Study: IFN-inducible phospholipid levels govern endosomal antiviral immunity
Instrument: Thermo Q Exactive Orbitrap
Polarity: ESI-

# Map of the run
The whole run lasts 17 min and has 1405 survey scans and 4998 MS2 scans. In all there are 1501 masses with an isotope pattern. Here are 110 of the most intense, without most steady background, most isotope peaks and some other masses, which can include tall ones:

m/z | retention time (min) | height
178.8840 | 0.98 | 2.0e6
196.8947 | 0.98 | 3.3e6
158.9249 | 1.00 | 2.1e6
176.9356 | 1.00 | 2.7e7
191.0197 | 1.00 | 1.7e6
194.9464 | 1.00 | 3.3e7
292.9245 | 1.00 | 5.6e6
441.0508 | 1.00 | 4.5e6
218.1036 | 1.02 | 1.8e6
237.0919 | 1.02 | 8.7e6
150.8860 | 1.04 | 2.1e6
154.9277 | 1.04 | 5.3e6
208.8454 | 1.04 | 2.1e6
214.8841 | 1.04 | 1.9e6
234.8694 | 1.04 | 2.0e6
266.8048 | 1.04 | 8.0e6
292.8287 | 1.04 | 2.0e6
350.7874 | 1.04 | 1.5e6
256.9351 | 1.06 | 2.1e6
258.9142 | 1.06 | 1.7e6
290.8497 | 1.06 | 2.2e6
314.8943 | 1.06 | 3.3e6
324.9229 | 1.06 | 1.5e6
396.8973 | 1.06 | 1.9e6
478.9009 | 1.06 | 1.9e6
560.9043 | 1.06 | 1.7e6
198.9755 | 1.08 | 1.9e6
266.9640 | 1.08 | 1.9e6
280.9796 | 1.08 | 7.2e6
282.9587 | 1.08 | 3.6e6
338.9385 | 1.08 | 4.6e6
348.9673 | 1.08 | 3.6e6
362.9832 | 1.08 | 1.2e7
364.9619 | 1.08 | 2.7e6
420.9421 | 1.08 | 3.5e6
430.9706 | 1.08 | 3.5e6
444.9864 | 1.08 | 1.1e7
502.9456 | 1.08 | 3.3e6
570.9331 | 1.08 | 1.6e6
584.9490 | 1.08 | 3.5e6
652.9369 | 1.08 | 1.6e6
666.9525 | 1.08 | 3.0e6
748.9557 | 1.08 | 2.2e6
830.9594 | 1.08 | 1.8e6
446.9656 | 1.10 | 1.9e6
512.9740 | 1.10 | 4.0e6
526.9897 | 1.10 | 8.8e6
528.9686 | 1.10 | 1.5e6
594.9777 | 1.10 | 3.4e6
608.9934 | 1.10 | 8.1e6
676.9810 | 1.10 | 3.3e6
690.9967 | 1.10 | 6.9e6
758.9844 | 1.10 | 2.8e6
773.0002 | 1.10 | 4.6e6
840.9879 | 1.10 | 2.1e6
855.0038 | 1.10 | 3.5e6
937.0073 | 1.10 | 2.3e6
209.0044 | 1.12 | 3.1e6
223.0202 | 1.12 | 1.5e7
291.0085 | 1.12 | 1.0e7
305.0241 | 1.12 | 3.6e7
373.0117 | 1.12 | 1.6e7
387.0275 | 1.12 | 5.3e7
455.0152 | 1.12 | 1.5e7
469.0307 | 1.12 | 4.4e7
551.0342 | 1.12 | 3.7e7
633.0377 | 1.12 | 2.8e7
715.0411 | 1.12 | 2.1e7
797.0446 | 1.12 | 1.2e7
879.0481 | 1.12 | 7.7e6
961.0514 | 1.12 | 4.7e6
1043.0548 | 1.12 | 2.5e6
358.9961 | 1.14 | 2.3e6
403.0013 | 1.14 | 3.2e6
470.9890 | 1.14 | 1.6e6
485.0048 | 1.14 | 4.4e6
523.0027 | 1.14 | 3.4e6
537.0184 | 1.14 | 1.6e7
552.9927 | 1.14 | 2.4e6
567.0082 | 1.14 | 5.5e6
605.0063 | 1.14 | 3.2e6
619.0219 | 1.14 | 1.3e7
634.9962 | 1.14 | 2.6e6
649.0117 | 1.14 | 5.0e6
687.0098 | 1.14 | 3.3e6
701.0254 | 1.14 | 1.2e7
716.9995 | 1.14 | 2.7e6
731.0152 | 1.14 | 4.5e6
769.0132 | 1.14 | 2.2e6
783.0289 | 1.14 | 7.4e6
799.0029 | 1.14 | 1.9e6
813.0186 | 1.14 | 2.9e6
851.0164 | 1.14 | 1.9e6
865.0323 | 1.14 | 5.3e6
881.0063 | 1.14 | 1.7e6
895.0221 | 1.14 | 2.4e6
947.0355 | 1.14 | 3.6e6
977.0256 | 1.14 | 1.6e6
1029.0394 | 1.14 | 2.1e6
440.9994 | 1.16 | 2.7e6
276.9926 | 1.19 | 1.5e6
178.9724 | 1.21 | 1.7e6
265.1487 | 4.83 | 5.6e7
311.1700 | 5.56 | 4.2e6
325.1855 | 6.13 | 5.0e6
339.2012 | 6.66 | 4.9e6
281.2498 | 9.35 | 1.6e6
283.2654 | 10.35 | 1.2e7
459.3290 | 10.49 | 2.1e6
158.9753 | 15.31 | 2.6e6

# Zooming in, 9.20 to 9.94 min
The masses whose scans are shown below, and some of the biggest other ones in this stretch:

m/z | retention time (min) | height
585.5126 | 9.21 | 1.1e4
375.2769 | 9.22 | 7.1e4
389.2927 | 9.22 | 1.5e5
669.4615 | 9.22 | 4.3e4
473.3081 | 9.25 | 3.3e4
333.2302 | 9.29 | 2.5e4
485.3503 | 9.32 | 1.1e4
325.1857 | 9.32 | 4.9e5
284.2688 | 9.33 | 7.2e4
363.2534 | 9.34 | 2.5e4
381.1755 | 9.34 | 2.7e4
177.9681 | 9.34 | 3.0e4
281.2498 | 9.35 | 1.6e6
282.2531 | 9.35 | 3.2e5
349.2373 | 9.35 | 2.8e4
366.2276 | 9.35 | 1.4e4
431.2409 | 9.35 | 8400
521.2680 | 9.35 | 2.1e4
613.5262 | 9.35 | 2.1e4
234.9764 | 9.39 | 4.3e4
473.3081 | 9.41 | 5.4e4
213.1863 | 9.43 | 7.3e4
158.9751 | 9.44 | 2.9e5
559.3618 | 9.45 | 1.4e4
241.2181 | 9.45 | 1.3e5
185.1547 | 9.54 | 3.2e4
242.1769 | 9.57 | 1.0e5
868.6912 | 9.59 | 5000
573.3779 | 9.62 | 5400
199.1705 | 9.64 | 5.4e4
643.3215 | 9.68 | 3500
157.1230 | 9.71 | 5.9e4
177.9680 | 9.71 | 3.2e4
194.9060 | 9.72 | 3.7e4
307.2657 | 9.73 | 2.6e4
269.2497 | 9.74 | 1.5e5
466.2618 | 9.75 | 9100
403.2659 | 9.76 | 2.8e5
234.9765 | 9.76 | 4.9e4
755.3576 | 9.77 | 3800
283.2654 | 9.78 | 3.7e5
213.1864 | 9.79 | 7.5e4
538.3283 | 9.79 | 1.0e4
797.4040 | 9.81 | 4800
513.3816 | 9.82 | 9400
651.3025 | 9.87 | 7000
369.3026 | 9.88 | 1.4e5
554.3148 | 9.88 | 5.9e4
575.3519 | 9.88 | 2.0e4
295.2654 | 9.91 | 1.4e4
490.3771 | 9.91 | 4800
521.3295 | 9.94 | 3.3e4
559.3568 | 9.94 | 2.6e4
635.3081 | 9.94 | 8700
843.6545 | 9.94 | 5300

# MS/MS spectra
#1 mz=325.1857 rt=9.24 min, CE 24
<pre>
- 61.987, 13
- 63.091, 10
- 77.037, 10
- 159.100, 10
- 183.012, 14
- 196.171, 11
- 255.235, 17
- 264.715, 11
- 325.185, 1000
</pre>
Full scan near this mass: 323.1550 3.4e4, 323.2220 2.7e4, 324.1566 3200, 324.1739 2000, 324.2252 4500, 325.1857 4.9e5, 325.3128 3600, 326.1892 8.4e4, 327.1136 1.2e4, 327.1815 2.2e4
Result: The ion is C18H29O3S-. This scan alone may not settle the call.

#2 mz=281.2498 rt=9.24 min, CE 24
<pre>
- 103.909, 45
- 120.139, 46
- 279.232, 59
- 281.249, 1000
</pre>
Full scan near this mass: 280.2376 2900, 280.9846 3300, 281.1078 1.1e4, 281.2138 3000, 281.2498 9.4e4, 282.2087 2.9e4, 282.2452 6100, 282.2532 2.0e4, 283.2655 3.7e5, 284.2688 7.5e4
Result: Best ion formula, uncertain: C18H33O2-. This scan alone may not settle the call.

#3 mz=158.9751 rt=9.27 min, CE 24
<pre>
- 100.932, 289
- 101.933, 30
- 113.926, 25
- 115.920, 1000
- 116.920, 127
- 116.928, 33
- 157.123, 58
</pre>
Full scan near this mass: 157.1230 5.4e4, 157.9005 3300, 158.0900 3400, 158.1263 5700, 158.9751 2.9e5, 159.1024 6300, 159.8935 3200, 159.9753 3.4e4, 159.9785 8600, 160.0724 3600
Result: Reads as inorganic or metal-containing ion. (p = 0.80)

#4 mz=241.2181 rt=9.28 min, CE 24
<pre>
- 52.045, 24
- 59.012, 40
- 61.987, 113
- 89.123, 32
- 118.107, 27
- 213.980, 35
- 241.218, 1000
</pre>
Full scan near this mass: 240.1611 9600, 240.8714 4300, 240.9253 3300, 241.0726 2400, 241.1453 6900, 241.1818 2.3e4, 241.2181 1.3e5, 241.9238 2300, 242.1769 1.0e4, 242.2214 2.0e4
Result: Best ion formula, uncertain: C15H29O2-. This scan alone may not settle the call.

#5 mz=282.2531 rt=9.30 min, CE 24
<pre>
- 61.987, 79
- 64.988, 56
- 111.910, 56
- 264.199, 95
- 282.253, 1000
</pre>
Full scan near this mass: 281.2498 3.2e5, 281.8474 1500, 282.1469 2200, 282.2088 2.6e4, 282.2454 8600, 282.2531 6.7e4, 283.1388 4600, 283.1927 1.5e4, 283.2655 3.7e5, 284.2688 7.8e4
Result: Best ion formula, uncertain: C18H33O2-. The selected precursor is its M+1 isotope peak.

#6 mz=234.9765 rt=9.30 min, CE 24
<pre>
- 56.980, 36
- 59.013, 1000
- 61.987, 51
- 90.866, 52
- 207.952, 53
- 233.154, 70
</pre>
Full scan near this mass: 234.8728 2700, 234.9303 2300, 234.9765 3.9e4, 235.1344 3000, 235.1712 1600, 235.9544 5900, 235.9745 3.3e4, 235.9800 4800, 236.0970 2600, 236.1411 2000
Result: Formula candidates: C6H4ClN2O6-, score 0.68.

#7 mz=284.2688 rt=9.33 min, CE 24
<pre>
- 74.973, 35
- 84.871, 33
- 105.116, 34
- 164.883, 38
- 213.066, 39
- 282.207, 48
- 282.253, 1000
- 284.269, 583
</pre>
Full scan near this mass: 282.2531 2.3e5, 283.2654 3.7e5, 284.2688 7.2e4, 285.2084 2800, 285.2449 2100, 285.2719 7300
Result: Best ion formula, uncertain: C18H35O2-. The selected precursor is its M+1 isotope peak.

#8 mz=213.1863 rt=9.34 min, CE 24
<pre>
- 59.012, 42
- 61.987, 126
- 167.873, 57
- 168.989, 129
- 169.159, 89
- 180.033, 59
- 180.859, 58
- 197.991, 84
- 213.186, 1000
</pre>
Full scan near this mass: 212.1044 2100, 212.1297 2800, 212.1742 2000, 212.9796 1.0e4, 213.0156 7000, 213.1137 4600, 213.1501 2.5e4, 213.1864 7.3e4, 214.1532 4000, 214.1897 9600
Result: Best ion formula, uncertain: C13H25O2-. This scan alone may not settle the call.

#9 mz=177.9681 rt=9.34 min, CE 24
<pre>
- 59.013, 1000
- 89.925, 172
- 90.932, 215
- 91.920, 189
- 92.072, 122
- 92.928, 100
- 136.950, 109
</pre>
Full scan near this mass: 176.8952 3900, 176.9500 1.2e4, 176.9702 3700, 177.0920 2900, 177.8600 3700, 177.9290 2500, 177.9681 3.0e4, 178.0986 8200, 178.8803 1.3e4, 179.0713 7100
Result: Reads as inorganic or metal-containing ion. (p = 0.80)

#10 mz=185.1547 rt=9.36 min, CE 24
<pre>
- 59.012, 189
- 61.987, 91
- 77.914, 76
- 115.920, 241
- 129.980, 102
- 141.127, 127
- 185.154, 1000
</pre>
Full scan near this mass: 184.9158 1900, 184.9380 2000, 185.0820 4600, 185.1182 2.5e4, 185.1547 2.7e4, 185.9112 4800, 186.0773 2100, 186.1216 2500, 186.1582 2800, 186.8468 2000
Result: Best ion formula, uncertain: C11H21O2-. This scan alone may not settle the call. The spectrum may be mixed.

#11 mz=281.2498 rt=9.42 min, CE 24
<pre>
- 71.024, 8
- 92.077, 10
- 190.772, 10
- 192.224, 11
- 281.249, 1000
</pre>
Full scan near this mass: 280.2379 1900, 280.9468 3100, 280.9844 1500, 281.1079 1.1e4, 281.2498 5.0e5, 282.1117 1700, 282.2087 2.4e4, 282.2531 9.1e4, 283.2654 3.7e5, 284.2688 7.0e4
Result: The ion is C18H33O2-. Possibly formed in the source.

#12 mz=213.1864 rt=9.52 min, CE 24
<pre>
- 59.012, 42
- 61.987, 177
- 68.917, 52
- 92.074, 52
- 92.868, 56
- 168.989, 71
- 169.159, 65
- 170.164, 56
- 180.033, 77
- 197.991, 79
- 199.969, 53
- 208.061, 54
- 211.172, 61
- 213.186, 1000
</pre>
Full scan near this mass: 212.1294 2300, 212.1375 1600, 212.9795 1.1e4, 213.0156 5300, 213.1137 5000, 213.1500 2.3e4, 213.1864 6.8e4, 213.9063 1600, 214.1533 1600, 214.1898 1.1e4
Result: Best ion formula, uncertain: C13H25O2-. This scan alone may not settle the call.

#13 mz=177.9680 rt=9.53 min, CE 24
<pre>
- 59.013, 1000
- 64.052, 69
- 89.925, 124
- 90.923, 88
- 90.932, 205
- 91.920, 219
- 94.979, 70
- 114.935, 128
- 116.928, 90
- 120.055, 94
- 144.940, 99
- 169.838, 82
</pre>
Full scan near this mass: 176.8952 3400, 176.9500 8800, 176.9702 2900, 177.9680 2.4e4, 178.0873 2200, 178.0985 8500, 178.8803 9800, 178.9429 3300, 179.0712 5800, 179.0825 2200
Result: Reads as inorganic or metal-containing ion. (p = 0.80)

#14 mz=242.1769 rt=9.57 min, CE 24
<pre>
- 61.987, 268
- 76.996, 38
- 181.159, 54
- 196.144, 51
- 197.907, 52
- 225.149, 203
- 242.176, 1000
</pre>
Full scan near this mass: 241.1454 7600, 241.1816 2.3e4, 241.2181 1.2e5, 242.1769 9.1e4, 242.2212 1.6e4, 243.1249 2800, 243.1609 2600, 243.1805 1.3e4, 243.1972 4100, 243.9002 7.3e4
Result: The ion is C13H24NO3-. (p = 0.98).
Peak formulas, by exact mass:
  242.176 = precursor
  225.149 = C13H21O3- loss of NH3
  181.159 = C12H21O- loss of CH3NO2

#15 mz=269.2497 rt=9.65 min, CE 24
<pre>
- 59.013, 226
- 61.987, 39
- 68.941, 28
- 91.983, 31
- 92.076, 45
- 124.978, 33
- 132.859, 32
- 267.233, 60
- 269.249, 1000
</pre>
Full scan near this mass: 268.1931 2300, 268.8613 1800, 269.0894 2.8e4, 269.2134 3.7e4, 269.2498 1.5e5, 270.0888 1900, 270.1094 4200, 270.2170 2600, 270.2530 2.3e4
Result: The ion is C17H33O2-.

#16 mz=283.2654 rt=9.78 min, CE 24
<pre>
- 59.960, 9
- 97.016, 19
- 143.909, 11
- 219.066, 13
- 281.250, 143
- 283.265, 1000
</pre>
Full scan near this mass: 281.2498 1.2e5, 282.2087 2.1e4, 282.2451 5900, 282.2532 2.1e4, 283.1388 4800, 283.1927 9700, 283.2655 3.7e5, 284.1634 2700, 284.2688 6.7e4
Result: Ion C18H35O2-, likely [M-H]- of C18H36O2; structure open.

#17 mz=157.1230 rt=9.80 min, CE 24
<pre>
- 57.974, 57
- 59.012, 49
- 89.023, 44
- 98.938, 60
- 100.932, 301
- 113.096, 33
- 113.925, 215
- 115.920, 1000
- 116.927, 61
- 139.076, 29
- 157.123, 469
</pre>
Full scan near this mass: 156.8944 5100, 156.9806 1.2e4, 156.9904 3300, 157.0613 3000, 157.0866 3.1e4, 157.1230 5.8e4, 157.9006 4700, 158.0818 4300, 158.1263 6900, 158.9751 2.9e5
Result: Best ion formula, uncertain: C9H17O2-. Much of the strong signal is not assigned to this ion. The spectrum may be mixed.

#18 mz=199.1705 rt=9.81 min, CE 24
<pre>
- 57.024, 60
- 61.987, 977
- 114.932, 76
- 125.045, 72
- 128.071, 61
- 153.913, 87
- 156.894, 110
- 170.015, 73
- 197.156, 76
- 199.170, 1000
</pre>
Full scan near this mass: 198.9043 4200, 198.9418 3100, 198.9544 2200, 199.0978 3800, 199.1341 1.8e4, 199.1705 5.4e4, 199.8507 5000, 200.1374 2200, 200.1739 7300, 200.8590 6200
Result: Reads as inorganic or metal-containing ion. (p = 0.80)

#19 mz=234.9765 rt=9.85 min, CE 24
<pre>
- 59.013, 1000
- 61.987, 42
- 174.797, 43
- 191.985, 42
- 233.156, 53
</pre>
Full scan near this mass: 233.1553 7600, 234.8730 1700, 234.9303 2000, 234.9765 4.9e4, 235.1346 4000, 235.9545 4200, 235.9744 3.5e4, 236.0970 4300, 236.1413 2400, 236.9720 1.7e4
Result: Formula candidates: C4H9ClO7P-, score 0.11.

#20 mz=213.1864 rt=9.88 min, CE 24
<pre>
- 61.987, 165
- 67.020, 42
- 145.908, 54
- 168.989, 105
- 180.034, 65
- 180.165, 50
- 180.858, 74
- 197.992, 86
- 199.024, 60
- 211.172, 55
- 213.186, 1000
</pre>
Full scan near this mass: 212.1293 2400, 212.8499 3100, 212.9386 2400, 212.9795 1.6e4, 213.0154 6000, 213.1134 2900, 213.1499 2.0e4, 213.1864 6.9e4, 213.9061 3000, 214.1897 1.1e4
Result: Best ion formula, uncertain: C13H25O2-. This scan alone may not settle the call.

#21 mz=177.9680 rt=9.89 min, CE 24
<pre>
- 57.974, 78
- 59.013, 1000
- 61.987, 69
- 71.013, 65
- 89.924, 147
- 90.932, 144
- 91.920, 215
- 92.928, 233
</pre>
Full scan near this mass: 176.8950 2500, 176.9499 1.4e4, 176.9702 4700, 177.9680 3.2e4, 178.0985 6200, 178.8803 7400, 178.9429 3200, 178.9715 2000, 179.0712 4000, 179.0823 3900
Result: Reads as inorganic or metal-containing ion. (p = 0.80)

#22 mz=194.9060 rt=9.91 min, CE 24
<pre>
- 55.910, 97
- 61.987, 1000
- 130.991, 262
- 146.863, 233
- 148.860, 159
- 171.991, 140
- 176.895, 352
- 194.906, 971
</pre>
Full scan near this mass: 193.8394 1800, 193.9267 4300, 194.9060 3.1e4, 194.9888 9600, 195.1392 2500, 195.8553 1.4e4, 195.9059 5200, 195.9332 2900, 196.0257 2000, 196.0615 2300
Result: Reads as inorganic or metal-containing ion. (p = 0.80)

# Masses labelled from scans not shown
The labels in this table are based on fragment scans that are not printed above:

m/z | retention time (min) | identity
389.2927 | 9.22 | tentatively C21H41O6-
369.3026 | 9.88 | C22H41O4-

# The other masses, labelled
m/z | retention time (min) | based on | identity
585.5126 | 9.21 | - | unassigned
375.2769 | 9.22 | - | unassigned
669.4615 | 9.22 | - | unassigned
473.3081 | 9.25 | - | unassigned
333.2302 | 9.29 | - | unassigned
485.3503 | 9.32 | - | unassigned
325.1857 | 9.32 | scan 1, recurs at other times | probably C18H29O3S- (perhaps background, or a peak's tail)
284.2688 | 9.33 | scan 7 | perhaps an isotope peak of C18H35O2-
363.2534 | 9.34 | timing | probably [M-H+CH3COONa]- of the molecule that gives 281.2498 (tentatively C18H34O2)
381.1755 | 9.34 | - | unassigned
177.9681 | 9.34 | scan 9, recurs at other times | probably an inorganic or metal-containing ion (perhaps background, or a peak's tail)
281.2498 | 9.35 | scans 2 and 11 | tentatively C18H33O2-, which with 349.2373 and 363.2534 fits [M-H]- of C18H34O2
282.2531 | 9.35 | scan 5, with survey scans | probably an isotope peak of 281.2498
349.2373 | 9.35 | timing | probably [M-H+HCOONa]- of the molecule that gives 281.2498 (tentatively C18H34O2)
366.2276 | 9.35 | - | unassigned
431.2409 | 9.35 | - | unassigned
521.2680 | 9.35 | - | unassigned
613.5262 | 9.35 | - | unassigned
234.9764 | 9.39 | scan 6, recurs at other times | unassigned (perhaps background, or a peak's tail)
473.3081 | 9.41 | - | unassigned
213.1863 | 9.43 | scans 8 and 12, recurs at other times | tentatively C13H25O2- (perhaps background, or a peak's tail)
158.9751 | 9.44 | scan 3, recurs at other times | probably an inorganic or metal-containing ion (perhaps background, or a peak's tail)
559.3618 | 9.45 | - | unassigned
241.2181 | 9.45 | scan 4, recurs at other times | tentatively C15H29O2- (perhaps background, or a peak's tail)
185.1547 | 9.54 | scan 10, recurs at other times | tentatively C11H21O2- (the spectrum may be mixed) (perhaps background, or a peak's tail)
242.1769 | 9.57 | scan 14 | C13H24NO3-
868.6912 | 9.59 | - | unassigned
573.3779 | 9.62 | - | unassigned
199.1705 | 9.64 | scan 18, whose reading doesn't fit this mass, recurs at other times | unassigned (perhaps background, or a peak's tail)
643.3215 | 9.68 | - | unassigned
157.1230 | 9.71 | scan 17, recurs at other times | tentatively C9H17O2- (the spectrum may be mixed) (perhaps background, or a peak's tail)
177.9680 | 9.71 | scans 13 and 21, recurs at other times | probably an inorganic or metal-containing ion (perhaps background, or a peak's tail)
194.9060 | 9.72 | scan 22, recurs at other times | probably an inorganic or metal-containing ion (perhaps background, or a peak's tail)
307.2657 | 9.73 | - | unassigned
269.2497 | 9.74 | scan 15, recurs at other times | probably C17H33O2- (perhaps background, or a peak's tail)
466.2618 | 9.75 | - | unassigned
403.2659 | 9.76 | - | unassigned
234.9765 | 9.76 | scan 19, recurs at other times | unassigned (perhaps background, or a peak's tail)
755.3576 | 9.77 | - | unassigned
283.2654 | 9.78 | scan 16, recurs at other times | probably C18H36O2 [M-H]- (perhaps background, or a peak's tail)
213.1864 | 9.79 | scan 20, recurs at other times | tentatively C13H25O2- (perhaps background, or a peak's tail)
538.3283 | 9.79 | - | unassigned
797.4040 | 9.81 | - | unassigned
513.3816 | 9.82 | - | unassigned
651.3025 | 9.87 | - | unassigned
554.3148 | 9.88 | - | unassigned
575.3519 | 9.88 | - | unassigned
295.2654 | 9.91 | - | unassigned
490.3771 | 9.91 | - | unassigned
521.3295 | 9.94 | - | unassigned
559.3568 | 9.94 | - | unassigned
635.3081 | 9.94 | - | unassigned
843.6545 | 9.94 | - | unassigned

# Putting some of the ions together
- At 9.35 min, 3 masses probably come from one molecule, C18H34O2: 281.2498 [M-H]-, 349.2373 [M-H+HCOONa]- and 363.2534 [M-H+CH3COONa]-.